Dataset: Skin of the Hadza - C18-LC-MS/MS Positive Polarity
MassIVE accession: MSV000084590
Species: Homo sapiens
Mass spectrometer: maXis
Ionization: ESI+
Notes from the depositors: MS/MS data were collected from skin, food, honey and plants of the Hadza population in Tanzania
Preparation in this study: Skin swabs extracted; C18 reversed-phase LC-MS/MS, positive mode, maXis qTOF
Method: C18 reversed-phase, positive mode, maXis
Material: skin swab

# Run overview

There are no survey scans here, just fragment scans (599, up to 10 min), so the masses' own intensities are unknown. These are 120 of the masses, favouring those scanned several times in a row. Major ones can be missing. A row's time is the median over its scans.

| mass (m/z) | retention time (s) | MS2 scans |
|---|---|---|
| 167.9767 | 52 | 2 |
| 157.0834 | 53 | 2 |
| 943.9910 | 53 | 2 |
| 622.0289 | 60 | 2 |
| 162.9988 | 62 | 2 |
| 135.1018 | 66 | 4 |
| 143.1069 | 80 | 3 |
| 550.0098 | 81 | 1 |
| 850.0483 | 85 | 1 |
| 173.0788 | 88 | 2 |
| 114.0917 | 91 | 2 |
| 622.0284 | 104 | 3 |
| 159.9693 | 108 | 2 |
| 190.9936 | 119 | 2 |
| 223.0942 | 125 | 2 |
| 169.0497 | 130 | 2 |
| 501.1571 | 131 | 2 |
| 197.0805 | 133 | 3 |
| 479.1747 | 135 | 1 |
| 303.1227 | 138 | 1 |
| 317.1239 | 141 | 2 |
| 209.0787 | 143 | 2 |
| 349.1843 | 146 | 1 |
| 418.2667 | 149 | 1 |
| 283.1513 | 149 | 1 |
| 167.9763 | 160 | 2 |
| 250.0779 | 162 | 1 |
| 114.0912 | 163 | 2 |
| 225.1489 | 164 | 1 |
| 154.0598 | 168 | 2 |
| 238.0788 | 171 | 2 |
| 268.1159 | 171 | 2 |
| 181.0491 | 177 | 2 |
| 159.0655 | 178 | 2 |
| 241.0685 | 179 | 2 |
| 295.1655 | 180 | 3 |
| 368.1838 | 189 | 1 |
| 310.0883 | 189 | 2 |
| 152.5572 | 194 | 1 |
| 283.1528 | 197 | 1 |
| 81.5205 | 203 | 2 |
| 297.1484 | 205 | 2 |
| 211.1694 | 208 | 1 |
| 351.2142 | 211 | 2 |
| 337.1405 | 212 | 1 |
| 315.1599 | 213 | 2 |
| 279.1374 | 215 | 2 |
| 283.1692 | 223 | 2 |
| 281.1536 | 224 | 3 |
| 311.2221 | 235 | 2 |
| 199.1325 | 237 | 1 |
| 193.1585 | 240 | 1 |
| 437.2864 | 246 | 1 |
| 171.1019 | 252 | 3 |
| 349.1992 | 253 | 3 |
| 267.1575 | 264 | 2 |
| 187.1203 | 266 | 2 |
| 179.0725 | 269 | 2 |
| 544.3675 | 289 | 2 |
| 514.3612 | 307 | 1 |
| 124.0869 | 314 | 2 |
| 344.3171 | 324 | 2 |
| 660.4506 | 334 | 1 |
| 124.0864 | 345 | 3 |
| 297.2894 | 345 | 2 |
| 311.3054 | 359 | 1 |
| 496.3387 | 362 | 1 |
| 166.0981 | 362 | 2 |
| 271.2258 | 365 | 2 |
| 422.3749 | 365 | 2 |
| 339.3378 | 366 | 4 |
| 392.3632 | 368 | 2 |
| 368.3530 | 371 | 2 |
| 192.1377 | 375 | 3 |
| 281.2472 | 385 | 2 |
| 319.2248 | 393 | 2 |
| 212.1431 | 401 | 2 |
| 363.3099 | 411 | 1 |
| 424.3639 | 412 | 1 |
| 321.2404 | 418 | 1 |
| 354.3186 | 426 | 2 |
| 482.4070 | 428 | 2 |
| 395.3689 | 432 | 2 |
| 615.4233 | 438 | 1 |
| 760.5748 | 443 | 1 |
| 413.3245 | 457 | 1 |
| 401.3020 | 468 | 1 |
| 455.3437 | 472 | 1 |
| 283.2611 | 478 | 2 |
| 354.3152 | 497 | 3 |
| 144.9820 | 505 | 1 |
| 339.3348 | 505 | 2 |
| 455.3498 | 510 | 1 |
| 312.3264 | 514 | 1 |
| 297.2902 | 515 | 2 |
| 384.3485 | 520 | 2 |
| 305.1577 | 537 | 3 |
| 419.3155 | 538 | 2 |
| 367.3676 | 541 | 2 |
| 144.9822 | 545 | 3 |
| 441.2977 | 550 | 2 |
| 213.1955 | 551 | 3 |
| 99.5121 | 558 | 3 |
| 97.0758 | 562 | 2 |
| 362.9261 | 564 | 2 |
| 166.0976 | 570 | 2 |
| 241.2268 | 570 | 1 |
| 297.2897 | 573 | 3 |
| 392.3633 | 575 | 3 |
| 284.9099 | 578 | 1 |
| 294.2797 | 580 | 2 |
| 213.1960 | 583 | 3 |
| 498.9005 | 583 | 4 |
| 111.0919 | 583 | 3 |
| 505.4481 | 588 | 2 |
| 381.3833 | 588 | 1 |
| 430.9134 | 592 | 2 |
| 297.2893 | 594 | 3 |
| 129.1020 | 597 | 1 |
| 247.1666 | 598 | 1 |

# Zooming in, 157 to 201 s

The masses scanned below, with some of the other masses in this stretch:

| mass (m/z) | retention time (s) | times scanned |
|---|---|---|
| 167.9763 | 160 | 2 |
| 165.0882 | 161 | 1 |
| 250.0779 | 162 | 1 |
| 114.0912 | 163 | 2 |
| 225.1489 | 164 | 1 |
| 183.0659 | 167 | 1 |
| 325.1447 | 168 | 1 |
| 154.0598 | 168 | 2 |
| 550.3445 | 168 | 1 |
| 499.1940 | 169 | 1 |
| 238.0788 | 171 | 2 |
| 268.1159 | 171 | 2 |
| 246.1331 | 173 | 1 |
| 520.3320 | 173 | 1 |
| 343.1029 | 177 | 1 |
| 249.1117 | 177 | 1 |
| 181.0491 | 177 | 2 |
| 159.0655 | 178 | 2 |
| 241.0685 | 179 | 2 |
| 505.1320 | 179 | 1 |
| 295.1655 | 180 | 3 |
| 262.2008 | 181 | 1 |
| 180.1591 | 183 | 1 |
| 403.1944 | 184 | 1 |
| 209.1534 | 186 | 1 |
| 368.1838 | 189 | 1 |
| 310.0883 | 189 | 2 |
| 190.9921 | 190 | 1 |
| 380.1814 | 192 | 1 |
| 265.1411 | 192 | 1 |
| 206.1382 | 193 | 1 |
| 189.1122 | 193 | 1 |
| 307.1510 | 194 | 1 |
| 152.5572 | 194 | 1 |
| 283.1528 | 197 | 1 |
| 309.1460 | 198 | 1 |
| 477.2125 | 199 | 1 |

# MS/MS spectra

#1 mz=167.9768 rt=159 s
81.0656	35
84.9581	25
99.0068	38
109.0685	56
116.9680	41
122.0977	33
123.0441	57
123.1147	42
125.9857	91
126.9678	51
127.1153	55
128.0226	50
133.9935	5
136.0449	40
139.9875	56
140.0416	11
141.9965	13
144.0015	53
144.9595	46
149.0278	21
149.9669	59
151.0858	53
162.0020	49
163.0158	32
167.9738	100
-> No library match. No formula scored well. Precursor loses H2O to 149.9669.

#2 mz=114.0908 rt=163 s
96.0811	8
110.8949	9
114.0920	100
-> Composition C6H12NO+; not identified further. A better scan would help confirm this.

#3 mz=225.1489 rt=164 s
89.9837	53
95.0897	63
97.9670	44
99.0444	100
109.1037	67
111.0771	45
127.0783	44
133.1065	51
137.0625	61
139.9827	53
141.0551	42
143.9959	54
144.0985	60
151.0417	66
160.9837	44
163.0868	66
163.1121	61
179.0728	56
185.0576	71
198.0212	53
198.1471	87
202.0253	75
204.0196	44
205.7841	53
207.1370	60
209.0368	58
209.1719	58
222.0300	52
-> Ion formula probably C13H21O3+. Much of the strong signal is not assigned to this ion.

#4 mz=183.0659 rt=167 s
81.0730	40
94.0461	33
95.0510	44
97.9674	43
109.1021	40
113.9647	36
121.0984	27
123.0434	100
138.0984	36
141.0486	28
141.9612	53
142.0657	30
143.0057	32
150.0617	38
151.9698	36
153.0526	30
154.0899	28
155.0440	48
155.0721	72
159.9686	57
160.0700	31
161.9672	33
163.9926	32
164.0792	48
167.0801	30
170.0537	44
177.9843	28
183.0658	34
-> Composition C9H11O4+; not identified further. Much of the strong signal is not assigned to this ion.

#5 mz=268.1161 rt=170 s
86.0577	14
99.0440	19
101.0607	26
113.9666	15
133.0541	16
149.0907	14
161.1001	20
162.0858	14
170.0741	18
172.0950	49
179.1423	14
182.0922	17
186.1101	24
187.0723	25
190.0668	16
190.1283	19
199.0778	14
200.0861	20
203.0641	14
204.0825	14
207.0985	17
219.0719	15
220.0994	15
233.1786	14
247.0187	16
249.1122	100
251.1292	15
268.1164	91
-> Ion formula probably C11H19NNaO5+. Another ion of the same compound would help confirm this.

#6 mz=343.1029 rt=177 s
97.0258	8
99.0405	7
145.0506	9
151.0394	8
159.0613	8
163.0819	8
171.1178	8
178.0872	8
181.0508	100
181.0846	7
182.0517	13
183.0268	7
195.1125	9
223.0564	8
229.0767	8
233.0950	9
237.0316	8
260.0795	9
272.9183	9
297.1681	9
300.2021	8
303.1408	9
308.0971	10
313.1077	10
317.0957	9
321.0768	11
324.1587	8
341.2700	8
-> Ion formula probably C15H19O9+. This spectrum alone may not be enough to confirm it. (p = 0.61).
Fragment ions:
- 145.0506 C6H9O4+
- 151.0394 C8H7O3+
- 181.0508 C9H9O4+
Structure candidates for C15H20O10 [M+H-H2O]+, most likely first:
- COc1cc(C(=O)OCC2OC(O)C(O)C(O)C2O)cc(OC)c1O (0.25)
- Benzoic acid + 1O, 2MeO, O-Hex, COc1cc(C(=O)OC2OC(CO)C(O)C(O)C2O)cc(OC)c1O (0.04)
- other (0.71)

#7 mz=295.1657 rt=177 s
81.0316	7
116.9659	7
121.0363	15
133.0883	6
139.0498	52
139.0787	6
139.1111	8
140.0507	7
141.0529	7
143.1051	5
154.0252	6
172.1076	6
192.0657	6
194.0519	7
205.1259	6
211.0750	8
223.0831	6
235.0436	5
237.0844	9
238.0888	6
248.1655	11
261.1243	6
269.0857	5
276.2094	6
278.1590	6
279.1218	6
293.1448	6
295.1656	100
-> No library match. Candidate ion formulas, none certain: C15H23N2O4+, score 0.15.

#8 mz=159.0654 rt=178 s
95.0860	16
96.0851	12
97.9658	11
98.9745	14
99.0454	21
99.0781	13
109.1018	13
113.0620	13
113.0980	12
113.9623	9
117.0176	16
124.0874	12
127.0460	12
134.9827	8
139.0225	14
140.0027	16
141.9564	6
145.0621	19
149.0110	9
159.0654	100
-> Ion formula probably C7H11O4+.

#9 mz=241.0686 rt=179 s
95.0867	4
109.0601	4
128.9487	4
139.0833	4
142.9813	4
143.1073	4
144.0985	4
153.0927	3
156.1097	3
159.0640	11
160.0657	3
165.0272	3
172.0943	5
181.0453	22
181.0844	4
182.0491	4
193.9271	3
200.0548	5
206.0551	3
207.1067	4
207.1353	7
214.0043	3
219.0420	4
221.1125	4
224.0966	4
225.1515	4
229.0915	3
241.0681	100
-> Ion formula probably C9H14NaO6+.

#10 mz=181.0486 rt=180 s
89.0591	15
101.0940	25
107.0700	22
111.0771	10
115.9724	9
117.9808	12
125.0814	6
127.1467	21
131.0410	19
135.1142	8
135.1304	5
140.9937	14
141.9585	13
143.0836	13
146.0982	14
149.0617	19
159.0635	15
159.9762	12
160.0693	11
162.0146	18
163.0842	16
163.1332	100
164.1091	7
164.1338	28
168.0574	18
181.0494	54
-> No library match. No formula scored well. Low-mass fragments fit 107.0700 C4H11O3+.

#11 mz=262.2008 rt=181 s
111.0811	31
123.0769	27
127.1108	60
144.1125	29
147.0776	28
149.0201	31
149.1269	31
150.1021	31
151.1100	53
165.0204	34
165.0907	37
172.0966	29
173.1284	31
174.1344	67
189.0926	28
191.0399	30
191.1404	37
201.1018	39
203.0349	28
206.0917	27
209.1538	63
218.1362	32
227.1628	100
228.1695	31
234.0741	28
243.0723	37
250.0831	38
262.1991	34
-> Ion formula probably C13H28NO4+. This spectrum alone may not be enough to confirm it. Much of the strong signal is not assigned to this ion.

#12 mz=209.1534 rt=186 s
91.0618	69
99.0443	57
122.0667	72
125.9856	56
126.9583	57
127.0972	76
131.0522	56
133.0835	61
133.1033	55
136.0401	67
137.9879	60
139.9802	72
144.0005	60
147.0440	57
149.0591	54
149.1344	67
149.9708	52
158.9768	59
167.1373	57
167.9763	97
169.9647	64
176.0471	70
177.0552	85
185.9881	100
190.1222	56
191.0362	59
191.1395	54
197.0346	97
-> Ion formula probably C13H21O2+. This spectrum alone may not be enough to confirm it. Much of the strong signal is not assigned to this ion.

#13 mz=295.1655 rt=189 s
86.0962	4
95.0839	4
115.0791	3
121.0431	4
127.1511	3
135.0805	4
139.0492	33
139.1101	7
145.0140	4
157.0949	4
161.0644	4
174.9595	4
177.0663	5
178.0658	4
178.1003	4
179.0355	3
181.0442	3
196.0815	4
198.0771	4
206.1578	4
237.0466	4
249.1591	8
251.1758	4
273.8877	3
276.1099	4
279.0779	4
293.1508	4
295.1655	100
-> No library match. Candidate ion formulas, none certain: C15H23N2O4+, score 0.79. Top candidate: [M+H]+ of C15H22N2O4. If C15H23N2O4+: peaks explained: 251.1758 C14H23N2O2+, 249.1591 C14H21N2O2+, 198.0771 C9H12NO4+, 179.0355 C9H7O4+, 178.0658 C13H8N+, 177.0663 C9H9N2O2+, 139.0492 C6H7N2O2+, 135.0805 C9H11O+, 86.0962 C5H12N+. Precursor loses CO2 to 251.1758, CH2O2 to 249.1591.

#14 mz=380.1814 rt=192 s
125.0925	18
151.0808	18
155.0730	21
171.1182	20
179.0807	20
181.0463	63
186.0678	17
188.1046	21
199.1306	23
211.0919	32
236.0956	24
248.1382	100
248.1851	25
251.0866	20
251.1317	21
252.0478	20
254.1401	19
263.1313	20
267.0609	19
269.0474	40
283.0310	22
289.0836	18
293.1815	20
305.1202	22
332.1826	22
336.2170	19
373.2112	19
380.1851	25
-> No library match. No formula scored well. Precursor loses C5H8O4 to 248.1382. Low-mass fragments fit 171.1182 C13H15+.

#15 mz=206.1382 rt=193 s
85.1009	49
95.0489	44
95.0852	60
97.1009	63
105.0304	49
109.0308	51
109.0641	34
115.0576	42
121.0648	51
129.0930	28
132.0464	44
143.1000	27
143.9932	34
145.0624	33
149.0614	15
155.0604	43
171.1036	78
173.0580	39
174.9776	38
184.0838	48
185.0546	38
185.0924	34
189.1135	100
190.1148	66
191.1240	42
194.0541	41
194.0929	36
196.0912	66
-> Ion formula probably C9H20NO4+. Much of the strong signal is not assigned to this ion.

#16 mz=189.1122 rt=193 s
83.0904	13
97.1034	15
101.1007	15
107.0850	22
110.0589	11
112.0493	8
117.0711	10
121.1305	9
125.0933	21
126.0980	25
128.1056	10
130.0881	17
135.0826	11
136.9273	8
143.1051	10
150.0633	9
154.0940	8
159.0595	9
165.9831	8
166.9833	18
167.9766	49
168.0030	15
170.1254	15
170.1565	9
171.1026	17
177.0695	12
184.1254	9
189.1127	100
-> Ion formula probably C9H17O4+. Much of the strong signal is not assigned to this ion.

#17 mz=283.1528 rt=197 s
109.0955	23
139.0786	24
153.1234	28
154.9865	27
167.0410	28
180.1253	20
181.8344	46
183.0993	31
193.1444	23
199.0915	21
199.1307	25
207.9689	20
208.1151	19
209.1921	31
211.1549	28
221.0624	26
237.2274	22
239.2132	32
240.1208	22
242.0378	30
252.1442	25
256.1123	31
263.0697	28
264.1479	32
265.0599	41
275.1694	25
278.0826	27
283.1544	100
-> Ion formula probably C13H24NaO5+. This spectrum alone may not be enough to confirm it. Much of the strong signal is not assigned to this ion.

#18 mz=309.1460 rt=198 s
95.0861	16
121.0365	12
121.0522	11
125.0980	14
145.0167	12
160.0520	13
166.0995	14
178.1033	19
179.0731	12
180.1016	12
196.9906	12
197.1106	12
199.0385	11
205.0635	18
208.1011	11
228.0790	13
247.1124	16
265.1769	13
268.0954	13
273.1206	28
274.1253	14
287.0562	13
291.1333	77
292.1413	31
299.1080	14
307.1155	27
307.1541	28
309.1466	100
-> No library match. No formula scored well. Precursor loses C5H7NO3 to 180.1016. Low-mass fragments fit 95.0861 C7H11+.

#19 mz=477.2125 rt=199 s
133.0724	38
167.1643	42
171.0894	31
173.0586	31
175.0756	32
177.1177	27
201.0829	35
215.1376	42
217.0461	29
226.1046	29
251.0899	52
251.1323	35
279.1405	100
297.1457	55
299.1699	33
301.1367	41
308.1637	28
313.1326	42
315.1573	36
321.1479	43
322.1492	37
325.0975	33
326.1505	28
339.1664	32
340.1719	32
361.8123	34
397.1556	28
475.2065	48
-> Ion formula probably C25H33O9+. This spectrum alone may not be enough to confirm it. Much of the strong signal is not assigned to this ion.

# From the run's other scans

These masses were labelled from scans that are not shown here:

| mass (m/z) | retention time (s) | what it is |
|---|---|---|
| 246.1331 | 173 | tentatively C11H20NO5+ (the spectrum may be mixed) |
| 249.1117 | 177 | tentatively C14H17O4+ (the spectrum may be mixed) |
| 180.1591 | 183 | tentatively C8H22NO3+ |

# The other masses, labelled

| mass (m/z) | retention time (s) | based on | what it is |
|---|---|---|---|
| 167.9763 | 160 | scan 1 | not assigned |
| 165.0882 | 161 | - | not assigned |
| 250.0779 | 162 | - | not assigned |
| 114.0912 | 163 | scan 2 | probably C6H12NO+ |
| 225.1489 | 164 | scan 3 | tentatively C13H21O3+ (the spectrum may be mixed) |
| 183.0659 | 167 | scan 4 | probably C9H11O4+ (the spectrum may be mixed) |
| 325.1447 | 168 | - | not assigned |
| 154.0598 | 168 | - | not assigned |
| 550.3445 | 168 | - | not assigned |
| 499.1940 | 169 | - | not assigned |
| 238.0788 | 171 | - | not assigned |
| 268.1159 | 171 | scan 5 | tentatively C11H19NNaO5+ |
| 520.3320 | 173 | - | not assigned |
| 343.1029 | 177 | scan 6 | tentatively C15H19O9+ |
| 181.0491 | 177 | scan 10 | not assigned |
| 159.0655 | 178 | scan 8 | tentatively C7H11O4+ |
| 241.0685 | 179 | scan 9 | tentatively C9H14NaO6+ |
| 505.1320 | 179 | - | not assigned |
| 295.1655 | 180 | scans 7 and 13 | not assigned |
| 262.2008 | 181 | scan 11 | tentatively C13H28NO4+ (the spectrum may be mixed) |
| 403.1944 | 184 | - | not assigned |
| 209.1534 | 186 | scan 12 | tentatively C13H21O2+ (the spectrum may be mixed) |
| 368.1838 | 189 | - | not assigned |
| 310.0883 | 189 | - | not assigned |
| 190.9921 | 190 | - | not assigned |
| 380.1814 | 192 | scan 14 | not assigned |
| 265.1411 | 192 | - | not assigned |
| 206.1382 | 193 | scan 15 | tentatively C9H20NO4+ (the spectrum may be mixed) |
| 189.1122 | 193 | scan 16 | tentatively C9H17O4+ (the spectrum may be mixed) |
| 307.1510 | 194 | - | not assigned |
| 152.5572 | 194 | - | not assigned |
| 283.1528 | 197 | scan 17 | tentatively C13H24NaO5+ (the spectrum may be mixed) |
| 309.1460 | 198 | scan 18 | not assigned |
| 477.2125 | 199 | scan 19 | tentatively C25H33O9+ (the spectrum may be mixed) |